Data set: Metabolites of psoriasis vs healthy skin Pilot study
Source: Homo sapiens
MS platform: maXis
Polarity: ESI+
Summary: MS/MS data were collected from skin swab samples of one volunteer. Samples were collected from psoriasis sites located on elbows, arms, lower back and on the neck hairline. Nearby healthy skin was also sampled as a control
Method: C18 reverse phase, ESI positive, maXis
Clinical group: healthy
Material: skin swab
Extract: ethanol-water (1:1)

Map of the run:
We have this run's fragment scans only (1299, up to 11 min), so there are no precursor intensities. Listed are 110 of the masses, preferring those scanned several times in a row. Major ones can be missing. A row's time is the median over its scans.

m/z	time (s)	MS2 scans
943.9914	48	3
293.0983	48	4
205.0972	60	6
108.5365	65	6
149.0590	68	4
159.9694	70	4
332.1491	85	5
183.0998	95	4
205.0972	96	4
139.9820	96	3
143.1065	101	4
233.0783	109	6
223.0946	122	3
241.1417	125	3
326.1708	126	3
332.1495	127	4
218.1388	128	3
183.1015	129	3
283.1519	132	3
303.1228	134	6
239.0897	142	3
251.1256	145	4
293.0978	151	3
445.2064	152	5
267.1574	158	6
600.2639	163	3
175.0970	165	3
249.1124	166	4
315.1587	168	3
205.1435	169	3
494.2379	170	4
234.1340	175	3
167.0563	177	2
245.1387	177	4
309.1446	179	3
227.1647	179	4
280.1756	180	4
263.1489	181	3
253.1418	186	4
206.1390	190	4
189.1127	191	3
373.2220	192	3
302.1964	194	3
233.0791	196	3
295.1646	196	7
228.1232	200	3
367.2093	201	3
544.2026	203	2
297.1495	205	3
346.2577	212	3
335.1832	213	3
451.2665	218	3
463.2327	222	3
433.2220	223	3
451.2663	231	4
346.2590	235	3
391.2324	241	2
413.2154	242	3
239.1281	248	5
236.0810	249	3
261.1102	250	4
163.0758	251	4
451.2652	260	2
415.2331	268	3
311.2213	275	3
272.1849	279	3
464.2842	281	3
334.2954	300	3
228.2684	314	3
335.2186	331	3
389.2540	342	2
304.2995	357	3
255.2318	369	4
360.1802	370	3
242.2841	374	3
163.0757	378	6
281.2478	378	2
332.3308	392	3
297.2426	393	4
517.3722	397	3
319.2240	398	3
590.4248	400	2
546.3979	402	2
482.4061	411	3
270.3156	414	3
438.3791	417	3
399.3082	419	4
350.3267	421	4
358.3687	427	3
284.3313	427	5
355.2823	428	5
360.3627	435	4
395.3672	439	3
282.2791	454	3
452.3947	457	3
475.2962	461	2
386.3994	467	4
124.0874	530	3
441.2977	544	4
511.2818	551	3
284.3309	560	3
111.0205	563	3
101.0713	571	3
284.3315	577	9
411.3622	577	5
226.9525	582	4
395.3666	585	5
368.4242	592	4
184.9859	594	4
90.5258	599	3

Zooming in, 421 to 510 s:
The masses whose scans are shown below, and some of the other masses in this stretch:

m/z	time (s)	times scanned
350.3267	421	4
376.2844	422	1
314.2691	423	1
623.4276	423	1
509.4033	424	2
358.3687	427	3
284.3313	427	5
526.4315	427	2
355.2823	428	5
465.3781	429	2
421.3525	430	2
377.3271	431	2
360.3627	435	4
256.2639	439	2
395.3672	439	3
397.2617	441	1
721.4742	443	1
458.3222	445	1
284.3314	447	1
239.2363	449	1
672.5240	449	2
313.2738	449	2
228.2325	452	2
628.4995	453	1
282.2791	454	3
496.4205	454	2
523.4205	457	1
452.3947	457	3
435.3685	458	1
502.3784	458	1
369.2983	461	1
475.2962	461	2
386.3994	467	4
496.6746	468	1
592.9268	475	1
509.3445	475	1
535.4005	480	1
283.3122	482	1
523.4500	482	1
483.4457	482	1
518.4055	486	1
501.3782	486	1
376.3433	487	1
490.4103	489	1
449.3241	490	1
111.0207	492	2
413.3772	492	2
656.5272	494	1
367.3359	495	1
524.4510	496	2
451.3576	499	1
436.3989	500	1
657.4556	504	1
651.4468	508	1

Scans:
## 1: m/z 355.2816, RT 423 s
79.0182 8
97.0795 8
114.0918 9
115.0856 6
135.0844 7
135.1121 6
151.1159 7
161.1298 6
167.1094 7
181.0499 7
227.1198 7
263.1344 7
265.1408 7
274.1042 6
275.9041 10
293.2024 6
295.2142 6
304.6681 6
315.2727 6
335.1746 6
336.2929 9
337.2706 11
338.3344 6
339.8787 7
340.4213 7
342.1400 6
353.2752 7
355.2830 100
Ion formula probably C19H40NaO4+. This ion alone may not settle the call.

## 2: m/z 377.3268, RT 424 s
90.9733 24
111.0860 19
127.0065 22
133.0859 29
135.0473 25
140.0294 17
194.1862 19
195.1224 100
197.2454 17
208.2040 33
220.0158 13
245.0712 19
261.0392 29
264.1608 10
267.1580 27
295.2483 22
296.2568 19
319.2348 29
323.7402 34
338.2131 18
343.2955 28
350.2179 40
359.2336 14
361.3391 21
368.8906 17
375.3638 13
Ion formula probably C21H45O5+. This ion alone may not settle the call. Some main peaks are unassigned, so the spectrum may be mixed.

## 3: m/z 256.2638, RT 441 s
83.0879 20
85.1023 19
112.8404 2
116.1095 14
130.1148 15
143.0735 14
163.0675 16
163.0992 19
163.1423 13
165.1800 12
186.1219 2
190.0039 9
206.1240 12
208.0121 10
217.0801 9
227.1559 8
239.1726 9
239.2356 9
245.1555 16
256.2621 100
Ion formula probably C16H34NO+. Some main peaks are unassigned, so the spectrum may be mixed.

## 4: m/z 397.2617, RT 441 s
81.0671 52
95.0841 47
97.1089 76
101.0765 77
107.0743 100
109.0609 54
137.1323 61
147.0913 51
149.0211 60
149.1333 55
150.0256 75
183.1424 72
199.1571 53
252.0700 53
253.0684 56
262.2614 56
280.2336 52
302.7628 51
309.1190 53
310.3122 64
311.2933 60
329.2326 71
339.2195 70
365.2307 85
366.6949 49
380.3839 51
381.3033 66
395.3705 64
Small ions: 147.0913 C9H11N2+, 137.1323 C10H17+.

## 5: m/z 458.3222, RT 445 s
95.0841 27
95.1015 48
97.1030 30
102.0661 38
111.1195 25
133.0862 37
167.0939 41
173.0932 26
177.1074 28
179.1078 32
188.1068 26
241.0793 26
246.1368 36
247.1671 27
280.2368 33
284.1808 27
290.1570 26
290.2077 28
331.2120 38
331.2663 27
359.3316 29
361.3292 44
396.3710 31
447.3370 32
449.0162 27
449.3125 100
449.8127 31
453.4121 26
Small ions: 133.0862 C6H13O3+, 102.0661 C3H8N3O+. Often a marker: 133.0862 (polyethylene glycol unit); isomers are possible.

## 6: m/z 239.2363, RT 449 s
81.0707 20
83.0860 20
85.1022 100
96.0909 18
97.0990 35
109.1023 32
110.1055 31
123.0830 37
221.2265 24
Ion formula probably C16H31O+. Possibly formed in the source.

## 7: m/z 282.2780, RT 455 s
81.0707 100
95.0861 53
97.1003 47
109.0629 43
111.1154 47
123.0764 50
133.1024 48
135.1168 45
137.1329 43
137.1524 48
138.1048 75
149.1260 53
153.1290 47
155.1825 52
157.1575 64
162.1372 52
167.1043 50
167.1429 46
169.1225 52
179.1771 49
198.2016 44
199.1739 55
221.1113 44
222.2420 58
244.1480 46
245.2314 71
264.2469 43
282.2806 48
Small ions: 167.1429 C11H19O+, 137.1329 C10H17+, 95.0861 C7H11+.

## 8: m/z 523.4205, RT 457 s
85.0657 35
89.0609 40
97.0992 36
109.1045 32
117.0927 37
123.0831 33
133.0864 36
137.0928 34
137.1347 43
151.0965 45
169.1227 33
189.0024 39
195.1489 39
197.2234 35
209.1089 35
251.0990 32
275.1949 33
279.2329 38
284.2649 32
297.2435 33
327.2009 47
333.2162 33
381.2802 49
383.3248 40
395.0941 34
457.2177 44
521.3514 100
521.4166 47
Ion formula probably C28H59O8+. This ion alone may not settle the call. Some main peaks are unassigned, so the spectrum may be mixed.

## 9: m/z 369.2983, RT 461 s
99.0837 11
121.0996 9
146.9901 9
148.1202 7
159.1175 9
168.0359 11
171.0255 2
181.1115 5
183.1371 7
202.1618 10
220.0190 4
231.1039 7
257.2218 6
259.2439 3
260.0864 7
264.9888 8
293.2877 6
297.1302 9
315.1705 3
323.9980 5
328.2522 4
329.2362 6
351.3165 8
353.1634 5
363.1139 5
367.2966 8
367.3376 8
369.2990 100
Ion formula probably C20H42NaO4+. This ion alone may not settle the call.

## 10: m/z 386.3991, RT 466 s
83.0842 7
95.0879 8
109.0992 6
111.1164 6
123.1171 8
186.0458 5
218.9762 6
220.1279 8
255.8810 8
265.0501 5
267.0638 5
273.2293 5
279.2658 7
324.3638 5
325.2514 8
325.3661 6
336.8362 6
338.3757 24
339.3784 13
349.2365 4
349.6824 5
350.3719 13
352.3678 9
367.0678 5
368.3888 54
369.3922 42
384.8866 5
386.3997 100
Ion formula probably C24H52NO2+.

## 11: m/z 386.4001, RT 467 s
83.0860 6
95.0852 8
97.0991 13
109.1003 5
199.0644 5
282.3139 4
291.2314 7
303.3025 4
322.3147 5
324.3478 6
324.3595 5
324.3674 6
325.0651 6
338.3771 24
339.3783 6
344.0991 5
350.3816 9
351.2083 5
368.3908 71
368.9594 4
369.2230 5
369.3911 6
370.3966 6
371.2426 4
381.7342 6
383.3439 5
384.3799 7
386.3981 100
Ion formula probably C24H52NO2+.

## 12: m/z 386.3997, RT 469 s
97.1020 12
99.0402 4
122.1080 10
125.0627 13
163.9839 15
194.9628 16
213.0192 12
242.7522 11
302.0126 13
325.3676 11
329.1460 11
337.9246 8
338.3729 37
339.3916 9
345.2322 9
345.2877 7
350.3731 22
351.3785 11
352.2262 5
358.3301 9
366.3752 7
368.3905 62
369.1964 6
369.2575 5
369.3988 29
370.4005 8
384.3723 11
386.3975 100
Ion formula C24H52NO2+; adduct and structure open.

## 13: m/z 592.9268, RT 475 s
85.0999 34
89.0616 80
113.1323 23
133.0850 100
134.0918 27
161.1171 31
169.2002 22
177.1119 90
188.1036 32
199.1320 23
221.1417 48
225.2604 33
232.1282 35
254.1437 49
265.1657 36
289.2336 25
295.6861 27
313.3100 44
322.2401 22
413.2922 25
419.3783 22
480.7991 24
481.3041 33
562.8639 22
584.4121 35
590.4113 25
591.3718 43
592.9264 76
Small ions: 161.1171 C8H17O3+, 113.1323 C8H17+.

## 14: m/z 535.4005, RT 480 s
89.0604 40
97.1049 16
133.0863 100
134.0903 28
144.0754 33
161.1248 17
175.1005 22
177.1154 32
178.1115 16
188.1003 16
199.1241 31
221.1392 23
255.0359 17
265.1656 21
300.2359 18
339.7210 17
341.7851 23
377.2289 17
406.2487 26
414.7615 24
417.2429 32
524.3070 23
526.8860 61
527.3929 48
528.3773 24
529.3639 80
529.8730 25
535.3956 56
Small ions: 133.0863 C6H13O3+. Often a marker: 133.0863 (polyethylene glycol unit); isomers are possible.

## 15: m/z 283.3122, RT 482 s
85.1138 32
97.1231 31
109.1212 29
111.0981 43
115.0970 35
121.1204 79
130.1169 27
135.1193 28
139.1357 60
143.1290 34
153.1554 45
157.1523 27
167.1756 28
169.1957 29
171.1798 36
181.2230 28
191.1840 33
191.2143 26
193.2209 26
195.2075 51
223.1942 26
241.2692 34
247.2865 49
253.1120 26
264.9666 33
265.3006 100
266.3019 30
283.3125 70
Precursor loses H2O to 265.3006. Small ions: 169.1957 C12H25+.

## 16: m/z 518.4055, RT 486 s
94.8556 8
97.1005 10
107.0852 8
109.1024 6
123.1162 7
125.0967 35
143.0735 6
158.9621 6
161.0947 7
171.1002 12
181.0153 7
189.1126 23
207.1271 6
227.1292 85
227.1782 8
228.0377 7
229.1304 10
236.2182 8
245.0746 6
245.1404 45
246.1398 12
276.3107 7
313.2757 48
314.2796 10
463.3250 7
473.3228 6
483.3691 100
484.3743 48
Ion formula C28H56NO7+; adduct and structure open.
Annotated peaks: 483.3691: C28H51O6+ loss of H2O + NH3 | 245.1404: C15H19NO2+• | 189.1126: C9H17O4+ | 125.0967: C8H13O+ | 123.1162: C9H15+ | 107.0852: C8H11+ | 97.1005: C7H13+

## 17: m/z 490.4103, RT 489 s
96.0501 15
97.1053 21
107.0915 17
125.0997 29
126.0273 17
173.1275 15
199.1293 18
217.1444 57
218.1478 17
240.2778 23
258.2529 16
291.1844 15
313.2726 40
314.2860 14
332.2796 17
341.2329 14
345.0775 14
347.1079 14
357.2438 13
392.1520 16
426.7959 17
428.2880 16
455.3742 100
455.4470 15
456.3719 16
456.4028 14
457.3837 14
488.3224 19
Ion formula probably C27H56NO6+. Some main peaks are unassigned, so the spectrum may be mixed.

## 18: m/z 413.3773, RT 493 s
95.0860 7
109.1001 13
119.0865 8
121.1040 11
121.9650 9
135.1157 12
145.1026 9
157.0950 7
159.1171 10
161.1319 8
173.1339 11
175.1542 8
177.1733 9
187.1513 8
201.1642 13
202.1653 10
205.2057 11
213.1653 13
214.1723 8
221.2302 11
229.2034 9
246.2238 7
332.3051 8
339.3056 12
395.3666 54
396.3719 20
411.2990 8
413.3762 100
Ion formula C29H49O+; adduct and structure open.

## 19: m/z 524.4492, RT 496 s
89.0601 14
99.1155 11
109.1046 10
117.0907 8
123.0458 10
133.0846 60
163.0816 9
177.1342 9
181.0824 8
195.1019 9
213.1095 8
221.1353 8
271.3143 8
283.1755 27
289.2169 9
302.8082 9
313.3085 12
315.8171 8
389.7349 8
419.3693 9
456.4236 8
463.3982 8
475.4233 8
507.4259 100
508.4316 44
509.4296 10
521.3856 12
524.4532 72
Small ions: 89.0601 C4H9O2+.

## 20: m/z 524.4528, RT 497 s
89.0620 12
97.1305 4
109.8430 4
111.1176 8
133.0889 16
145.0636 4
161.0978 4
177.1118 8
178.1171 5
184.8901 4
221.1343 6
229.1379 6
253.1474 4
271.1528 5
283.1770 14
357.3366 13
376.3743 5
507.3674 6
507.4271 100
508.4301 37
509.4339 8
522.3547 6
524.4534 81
Ion formula probably C28H62NO7+.
Candidates for C28H58O7 [M+NH4]+, with the chance of each: CCCCCCCCCCCCCCCCOCCOCCOCCOCCOCCOCCO (46%) | none of these (54%)
Annotated peaks: 524.4534: C28H62NO7+ (precursor) | 507.4271: C28H59O7+ loss of NH3 | 111.1176: C8H15+

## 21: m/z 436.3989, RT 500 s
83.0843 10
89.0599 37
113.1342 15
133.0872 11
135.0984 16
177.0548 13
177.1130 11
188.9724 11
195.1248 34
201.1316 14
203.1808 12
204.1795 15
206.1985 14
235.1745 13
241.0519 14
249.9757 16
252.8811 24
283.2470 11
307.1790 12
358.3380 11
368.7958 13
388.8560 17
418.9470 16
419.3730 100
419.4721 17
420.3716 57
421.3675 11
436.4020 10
Ion formula probably C24H54NO5+. A better scan would help confirm this.

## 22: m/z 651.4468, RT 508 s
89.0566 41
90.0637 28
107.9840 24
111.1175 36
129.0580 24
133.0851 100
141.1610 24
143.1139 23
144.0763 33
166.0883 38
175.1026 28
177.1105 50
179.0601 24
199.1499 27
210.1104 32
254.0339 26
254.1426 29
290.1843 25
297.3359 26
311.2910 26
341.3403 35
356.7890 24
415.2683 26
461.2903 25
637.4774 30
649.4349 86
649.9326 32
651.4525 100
Small ions: 144.0763 C5H10N3O2+, 111.1175 C8H15+.

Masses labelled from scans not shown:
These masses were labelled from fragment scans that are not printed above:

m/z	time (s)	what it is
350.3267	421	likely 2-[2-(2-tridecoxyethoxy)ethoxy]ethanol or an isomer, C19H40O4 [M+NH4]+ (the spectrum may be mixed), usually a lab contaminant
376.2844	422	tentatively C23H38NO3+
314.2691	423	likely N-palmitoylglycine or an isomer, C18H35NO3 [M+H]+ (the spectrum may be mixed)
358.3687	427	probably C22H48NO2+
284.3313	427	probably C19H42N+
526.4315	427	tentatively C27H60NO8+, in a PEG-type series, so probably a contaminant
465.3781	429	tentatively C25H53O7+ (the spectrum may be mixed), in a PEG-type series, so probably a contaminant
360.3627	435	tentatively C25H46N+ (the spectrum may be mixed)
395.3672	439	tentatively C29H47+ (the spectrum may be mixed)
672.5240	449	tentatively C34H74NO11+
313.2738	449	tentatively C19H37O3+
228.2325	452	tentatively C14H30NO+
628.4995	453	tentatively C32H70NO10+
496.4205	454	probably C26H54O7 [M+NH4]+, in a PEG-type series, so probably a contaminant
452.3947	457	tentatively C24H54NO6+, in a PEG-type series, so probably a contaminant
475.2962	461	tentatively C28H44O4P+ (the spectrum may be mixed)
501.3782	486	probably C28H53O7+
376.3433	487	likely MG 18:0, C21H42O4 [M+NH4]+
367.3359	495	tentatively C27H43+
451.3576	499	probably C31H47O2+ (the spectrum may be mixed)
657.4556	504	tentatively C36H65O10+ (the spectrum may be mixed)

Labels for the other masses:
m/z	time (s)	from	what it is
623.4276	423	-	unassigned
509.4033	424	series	likely an ethoxylated polymer, one of a series 44.026 Da apart in neutral mass
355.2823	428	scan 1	tentatively C19H40NaO4+
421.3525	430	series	likely an ethoxylated polymer, one of a series 44.026 Da apart in neutral mass
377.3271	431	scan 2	tentatively C21H45O5+ (the spectrum may be mixed), in a PEG-type series, so probably a contaminant
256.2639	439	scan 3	tentatively C16H34NO+ (the spectrum may be mixed)
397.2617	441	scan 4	unassigned
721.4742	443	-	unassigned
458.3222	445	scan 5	unassigned
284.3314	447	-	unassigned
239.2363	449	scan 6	tentatively C16H31O+
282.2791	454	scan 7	unassigned
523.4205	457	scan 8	tentatively C28H59O8+ (the spectrum may be mixed)
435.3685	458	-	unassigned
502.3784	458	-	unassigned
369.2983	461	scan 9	tentatively C20H42NaO4+
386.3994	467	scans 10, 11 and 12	tentatively C24H52NO2+
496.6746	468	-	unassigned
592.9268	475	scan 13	unassigned
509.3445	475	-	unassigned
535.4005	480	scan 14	unassigned
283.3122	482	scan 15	unassigned
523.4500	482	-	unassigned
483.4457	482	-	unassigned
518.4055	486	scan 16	C28H56NO7+
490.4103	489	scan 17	tentatively C27H56NO6+ (the spectrum may be mixed)
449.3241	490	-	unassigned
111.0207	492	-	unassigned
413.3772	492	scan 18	probably C29H49O+
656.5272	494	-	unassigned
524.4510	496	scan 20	tentatively C28H62NO7+
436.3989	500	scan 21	tentatively C24H54NO5+
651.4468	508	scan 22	unassigned